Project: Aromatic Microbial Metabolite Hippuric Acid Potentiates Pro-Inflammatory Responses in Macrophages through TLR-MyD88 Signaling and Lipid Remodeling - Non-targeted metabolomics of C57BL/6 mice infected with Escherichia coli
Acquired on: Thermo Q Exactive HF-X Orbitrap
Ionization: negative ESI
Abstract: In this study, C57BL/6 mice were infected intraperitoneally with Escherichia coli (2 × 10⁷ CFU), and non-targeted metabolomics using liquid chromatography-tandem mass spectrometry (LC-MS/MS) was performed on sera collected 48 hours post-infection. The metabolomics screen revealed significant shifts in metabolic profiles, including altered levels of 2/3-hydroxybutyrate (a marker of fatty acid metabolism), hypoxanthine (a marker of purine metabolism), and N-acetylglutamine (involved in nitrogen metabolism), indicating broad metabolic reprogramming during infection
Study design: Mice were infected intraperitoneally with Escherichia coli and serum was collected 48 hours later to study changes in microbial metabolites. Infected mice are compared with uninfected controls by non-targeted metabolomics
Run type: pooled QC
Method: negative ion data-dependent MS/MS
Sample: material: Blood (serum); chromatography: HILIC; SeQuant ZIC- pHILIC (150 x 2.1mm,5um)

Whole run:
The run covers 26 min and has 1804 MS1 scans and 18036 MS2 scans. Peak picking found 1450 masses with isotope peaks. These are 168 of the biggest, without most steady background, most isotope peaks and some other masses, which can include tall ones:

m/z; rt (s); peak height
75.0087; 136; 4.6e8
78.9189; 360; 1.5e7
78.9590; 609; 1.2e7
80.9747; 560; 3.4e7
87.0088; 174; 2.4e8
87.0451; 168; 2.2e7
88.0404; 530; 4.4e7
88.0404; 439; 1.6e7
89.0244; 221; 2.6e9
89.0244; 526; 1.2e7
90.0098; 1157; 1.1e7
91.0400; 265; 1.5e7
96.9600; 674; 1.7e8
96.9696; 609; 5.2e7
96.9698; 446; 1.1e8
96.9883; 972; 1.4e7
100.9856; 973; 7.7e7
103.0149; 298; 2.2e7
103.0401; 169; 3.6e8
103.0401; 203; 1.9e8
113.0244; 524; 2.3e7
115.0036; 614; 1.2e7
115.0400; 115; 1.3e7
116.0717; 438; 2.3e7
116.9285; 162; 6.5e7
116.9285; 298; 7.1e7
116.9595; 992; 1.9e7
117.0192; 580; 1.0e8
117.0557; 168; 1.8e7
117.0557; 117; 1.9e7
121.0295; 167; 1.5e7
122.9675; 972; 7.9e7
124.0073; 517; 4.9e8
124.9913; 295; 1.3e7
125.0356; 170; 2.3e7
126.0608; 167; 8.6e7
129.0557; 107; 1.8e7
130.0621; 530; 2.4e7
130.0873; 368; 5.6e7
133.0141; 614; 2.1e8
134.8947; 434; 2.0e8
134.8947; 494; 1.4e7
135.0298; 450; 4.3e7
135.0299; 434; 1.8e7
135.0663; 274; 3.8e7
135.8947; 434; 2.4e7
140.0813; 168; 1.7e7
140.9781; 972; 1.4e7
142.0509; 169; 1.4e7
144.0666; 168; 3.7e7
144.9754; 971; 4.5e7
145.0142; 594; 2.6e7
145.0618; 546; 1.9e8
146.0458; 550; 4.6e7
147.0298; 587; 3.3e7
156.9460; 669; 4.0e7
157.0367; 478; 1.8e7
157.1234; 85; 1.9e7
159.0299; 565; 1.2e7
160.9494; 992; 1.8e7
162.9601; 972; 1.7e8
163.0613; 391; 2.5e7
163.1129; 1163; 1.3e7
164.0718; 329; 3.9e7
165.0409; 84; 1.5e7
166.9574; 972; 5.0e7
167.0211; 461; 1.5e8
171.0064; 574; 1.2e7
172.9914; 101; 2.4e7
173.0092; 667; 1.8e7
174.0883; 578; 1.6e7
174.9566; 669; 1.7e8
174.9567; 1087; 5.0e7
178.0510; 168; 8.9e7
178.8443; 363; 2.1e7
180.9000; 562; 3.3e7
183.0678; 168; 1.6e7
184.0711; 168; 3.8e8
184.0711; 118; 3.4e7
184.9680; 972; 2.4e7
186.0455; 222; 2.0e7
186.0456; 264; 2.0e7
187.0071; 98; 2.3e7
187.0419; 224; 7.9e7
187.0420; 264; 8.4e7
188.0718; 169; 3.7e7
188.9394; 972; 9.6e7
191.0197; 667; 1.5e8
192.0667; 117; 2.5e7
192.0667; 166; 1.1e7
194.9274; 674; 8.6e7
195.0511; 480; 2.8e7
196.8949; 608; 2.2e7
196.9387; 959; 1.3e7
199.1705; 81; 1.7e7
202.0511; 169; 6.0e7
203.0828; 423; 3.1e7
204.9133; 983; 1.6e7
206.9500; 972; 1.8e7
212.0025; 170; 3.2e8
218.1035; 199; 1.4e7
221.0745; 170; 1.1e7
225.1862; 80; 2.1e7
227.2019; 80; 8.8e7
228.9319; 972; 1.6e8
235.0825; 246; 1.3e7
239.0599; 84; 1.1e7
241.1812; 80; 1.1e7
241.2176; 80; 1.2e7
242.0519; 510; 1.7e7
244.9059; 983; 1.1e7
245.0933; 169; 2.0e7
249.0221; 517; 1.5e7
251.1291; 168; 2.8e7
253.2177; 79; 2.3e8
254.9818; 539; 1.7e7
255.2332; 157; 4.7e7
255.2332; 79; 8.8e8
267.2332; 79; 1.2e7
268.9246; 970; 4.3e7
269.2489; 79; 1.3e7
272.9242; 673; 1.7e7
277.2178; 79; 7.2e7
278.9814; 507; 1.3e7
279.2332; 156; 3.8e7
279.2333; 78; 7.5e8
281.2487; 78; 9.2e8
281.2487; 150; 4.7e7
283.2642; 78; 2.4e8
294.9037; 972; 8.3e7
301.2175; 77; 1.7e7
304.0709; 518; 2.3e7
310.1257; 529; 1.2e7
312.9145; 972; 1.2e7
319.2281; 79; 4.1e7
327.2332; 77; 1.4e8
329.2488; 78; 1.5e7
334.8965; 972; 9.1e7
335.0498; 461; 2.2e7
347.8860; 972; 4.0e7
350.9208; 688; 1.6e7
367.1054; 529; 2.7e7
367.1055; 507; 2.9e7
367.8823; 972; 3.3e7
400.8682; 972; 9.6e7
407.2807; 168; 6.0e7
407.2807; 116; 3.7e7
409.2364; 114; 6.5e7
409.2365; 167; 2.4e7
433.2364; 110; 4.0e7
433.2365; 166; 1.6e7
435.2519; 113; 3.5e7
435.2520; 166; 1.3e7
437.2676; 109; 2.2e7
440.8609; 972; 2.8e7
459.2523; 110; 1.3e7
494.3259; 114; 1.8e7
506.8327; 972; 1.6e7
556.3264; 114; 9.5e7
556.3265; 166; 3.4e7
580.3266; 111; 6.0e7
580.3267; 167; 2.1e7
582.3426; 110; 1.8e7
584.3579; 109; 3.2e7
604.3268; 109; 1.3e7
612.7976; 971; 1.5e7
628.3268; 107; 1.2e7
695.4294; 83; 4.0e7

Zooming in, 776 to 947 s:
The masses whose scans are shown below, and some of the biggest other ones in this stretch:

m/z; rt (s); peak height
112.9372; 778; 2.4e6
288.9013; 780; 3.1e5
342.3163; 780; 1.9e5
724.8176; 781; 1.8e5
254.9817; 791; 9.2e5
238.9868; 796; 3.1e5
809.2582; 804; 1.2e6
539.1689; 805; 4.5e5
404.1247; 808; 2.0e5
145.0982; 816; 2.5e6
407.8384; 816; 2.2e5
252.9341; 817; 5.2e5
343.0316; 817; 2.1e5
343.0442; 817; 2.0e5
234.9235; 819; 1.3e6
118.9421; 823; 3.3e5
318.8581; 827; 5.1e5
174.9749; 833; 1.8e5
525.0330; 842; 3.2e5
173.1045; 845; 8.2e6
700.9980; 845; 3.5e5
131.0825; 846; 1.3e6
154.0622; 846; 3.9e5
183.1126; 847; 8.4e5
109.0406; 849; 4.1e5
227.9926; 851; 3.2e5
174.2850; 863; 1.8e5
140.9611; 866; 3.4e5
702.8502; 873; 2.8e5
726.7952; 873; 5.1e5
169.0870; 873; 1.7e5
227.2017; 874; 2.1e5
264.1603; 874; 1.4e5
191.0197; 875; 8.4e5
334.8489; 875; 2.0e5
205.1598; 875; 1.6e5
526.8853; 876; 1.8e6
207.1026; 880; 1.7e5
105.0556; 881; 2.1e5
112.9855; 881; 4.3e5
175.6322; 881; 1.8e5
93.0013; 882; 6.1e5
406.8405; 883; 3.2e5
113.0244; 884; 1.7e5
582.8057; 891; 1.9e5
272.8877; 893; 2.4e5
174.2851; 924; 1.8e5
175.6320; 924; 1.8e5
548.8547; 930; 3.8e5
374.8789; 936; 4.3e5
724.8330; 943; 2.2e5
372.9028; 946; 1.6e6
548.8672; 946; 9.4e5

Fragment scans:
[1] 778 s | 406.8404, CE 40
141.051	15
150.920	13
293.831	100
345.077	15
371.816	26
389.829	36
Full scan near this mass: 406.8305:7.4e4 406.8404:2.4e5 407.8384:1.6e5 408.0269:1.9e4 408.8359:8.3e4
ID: Reads as inorganic or metal-containing ion. This scan alone may not settle the call.

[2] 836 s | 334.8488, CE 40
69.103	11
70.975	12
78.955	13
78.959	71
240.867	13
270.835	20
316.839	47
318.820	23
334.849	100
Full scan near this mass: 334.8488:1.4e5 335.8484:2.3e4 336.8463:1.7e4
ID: Reads as inorganic or metal-containing ion.

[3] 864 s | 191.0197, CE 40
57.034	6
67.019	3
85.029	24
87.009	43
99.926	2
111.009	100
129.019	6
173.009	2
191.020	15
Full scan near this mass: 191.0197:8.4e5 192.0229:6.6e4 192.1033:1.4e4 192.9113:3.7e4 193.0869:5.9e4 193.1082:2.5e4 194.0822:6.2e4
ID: [M-H]-, C6H8O7, C(=O)(O)C(O)(CC(=O)O)CC(=O)O, Citric acid [level 2].
Peak assignments: 57.034 = C3H5O- | 85.029 = C4H5O2- | 87.009 = C3H3O3- | 111.009 = C5H3O3- | 129.019 = C5H5O4- | 173.009 = C6H5O6- | 191.020 = precursor

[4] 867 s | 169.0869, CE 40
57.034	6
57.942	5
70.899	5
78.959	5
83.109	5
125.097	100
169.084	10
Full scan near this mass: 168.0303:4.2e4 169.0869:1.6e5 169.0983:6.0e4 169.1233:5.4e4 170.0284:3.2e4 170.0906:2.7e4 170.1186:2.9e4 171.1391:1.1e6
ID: Ion C9H13O3-, likely [M-H]- of C9H14O3; structure open.
Peak assignments: 57.034 = C3H5O- | 125.097 = C8H13O-

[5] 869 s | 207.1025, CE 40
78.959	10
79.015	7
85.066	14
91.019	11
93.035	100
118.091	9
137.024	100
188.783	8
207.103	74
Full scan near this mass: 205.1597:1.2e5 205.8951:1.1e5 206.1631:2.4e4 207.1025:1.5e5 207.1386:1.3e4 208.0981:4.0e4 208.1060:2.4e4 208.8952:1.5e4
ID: Ion C12H15O3-, likely [M-H]- of C12H16O3; structure open.
Peak assignments: 85.066 = C5H9O- | 93.035 = C6H5O- | 137.024 = C7H5O3- | 207.103 = precursor
Candidates for C12H16O3 [M-H]-, with the chance of each: Isoamyl salicylate, CC(C)CCOC(=O)c1ccccc1O, p=0.32 | Amyl salicylate, CCCCCOC(=O)c1ccccc1O, p=0.21 | 2-methylbutyl 2-hydroxybenzoate, CCC(C)COC(=O)c1ccccc1O, p=0.04 | other, p=0.43

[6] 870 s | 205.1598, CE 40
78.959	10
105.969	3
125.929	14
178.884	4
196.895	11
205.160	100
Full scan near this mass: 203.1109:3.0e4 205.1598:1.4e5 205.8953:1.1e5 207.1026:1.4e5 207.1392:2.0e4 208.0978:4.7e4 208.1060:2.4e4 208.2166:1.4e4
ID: Tentative composition C14H21O-. The call may need more than this one scan.

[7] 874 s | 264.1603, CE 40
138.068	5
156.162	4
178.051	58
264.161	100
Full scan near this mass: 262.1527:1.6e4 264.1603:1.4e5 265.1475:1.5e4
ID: Tentative composition C15H22NO3-.
Peak assignments: 178.051 = C9H8NO3- | 264.161 = precursor

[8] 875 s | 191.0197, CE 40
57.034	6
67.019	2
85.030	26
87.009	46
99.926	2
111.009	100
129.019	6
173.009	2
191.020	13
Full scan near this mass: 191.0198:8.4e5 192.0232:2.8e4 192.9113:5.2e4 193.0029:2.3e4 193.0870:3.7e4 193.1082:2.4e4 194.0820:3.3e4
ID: Putatively Citric acid (C6H8O7, [M-H]-): OC(CC(=O)O)(CC(=O)O)C(=O)O.
Peak assignments: 57.034 = C3H5O- | 85.030 = C4H5O2- | 87.009 = C3H3O3- | 111.009 = C5H3O3- | 129.019 = C5H5O4- | 173.009 = C6H5O6- | 191.020 = precursor

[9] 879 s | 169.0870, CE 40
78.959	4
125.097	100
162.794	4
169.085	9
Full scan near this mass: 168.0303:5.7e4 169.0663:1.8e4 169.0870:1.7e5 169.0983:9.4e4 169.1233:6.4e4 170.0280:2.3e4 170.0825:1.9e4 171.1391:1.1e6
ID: Ion C9H13O3-, likely [M-H]- of C9H14O3; structure open.
Peak assignments: 125.097 = C8H13O-

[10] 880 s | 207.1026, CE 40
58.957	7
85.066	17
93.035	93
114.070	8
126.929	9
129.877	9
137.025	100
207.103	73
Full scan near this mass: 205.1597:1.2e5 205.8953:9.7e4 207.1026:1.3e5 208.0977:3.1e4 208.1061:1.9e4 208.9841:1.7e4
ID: Ion C12H15O3-, likely [M-H]- of C12H16O3; structure open.
Peak assignments: 85.066 = C5H9O- | 93.035 = C6H5O- | 137.025 = C7H5O3- | 207.103 = precursor
Candidates for C12H16O3 [M-H]-, with the chance of each: Isoamyl salicylate, CC(C)CCOC(=O)c1ccccc1O, p=0.32 | Amyl salicylate, CCCCCOC(=O)c1ccccc1O, p=0.21 | 2-methylbutyl 2-hydroxybenzoate, CCC(C)COC(=O)c1ccccc1O, p=0.04 | other, p=0.43

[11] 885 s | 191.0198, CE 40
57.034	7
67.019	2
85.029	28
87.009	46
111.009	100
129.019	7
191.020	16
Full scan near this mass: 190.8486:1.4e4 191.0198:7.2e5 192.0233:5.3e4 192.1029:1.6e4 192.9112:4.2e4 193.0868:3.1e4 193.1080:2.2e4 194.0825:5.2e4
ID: Neutral formula C6H8O7 ([M-H]-); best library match Citric acid, SMILES O=C(O)CC(O)(CC(=O)O)C(=O)O. Regioisomers cannot be ruled out by MS2.
Peak assignments: 57.034 = C3H5O- | 67.019 = C4H3O- | 85.029 = C4H5O2- | 87.009 = C3H3O3- | 111.009 = C5H3O3- | 129.019 = C5H5O4- | 191.020 = precursor

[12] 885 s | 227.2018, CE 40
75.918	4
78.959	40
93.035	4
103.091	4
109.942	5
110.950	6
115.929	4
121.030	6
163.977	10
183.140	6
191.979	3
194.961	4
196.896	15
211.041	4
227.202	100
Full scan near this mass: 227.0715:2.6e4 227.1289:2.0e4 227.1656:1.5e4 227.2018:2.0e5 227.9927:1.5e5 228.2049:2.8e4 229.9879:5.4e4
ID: Tentative composition C14H27O2-.

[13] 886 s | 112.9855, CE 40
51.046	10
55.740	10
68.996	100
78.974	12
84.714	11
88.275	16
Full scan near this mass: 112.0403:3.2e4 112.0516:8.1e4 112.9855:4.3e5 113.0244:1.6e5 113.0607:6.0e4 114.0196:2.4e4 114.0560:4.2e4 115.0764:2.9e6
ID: Likely Trifluoroacetic acid, O=C(O)C(F)(F)F (C2HF3O2, [M-H]-).
Peak assignments: 68.996 = CF3-
Candidates for C2HF3O2 [M-H]-, with the chance of each: Trifluoroacetic acid, O=C(O)C(F)(F)F, p=0.76 | other, p=0.24

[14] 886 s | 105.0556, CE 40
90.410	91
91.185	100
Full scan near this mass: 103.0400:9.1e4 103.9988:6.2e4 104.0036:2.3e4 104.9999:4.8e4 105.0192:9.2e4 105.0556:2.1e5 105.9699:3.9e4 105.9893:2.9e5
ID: Tentative composition C4H9O3-. This ion alone may not settle the call. Much of the strong signal is not assigned to this ion.

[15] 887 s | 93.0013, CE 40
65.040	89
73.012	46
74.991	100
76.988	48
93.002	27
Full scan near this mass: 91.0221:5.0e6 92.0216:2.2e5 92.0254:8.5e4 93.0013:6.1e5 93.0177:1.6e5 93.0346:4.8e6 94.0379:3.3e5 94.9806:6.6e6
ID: Tentative composition C2H5O2S-. This ion alone may not settle the call. The spectrum may be mixed.

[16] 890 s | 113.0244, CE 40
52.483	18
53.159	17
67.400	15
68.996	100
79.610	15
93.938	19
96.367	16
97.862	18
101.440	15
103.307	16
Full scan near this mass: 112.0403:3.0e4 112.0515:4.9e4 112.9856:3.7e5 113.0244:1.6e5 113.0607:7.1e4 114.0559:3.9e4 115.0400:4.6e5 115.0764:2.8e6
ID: Ion C5H5O3-, likely [M-H]- of C5H6O3; structure open. Much of the strong signal is not assigned to this ion. The spectrum may be mixed.

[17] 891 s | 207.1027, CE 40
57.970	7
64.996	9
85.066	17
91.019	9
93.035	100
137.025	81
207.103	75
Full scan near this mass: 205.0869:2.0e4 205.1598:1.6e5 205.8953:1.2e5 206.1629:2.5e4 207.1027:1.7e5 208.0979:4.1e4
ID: Ion C12H15O3-, likely [M-H]- of C12H16O3; structure open.
Peak assignments: 85.066 = C5H9O- | 93.035 = C6H5O- | 137.025 = C7H5O3- | 207.103 = precursor
Candidates for C12H16O3 [M-H]-, with the chance of each: Isoamyl salicylate, CC(C)CCOC(=O)c1ccccc1O, p=0.32 | Amyl salicylate, CCCCCOC(=O)c1ccccc1O, p=0.21 | 2-methylbutyl 2-hydroxybenzoate, CCC(C)COC(=O)c1ccccc1O, p=0.04 | other, p=0.43

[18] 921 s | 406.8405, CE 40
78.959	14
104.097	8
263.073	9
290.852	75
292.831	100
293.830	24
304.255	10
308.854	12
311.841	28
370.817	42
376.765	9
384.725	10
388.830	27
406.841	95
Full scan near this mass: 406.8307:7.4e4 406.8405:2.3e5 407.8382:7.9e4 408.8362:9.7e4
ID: Reads as inorganic or metal-containing ion.

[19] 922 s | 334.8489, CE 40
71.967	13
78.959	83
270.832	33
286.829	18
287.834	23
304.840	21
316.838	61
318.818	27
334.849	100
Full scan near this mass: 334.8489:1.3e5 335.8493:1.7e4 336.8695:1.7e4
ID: Reads as inorganic or metal-containing ion.

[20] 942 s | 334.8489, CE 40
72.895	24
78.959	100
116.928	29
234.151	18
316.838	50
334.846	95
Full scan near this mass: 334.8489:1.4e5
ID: Reads as inorganic or metal-containing ion.

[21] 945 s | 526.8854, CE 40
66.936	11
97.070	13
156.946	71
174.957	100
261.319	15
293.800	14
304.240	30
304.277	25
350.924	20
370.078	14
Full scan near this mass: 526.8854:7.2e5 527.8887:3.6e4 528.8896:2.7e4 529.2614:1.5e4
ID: Reads as inorganic or metal-containing ion. This scan alone may not settle the call.

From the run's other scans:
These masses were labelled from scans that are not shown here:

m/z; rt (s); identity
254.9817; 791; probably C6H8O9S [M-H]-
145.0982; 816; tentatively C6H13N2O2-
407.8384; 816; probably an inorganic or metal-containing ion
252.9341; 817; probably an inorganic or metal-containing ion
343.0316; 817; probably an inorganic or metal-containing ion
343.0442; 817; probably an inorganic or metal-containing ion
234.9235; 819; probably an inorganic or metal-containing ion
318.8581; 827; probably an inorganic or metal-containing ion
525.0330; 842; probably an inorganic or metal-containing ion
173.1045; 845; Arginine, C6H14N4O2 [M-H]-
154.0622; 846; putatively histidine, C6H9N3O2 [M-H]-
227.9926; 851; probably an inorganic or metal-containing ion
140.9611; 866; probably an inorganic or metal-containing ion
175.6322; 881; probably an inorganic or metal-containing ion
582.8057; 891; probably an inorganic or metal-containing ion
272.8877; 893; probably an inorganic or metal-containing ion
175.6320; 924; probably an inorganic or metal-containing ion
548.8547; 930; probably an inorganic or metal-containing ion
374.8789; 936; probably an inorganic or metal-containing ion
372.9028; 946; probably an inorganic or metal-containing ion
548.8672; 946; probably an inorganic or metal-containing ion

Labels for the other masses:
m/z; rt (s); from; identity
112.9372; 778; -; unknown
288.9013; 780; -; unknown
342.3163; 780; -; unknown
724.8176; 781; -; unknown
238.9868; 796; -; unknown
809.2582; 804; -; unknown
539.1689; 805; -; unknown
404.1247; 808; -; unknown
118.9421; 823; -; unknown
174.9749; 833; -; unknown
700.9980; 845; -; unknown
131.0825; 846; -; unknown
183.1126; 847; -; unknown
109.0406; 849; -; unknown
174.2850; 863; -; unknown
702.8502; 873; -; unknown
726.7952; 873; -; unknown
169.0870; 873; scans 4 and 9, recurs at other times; probably C9H14O3 [M-H]- (perhaps background, or a peak's tail)
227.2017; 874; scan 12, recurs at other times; tentatively C14H27O2- (perhaps background, or a peak's tail)
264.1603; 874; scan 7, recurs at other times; tentatively C15H22NO3- (perhaps background, or a peak's tail)
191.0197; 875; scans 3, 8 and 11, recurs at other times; putatively Citric acid, C6H8O7 [M-H]- (perhaps background, or a peak's tail)
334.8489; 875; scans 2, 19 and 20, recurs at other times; probably an inorganic or metal-containing ion (perhaps background, or a peak's tail)
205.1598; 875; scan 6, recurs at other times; tentatively C14H21O- (perhaps background, or a peak's tail)
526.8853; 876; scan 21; probably an inorganic or metal-containing ion
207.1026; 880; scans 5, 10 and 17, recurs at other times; probably C12H16O3 [M-H]- (perhaps background, or a peak's tail)
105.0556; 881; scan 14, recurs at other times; tentatively C4H9O3- (the spectrum may be mixed) (perhaps background, or a peak's tail)
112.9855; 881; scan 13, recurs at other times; likely Trifluoroacetic acid, C2HF3O2 [M-H]-, usually a lab contaminant (perhaps background, or a peak's tail)
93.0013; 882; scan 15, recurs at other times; tentatively C2H5O2S- (the spectrum may be mixed) (perhaps background, or a peak's tail)
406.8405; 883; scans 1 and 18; probably an inorganic or metal-containing ion
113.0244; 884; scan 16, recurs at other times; probably C5H6O3 [M-H]- (the spectrum may be mixed) (perhaps background, or a peak's tail)
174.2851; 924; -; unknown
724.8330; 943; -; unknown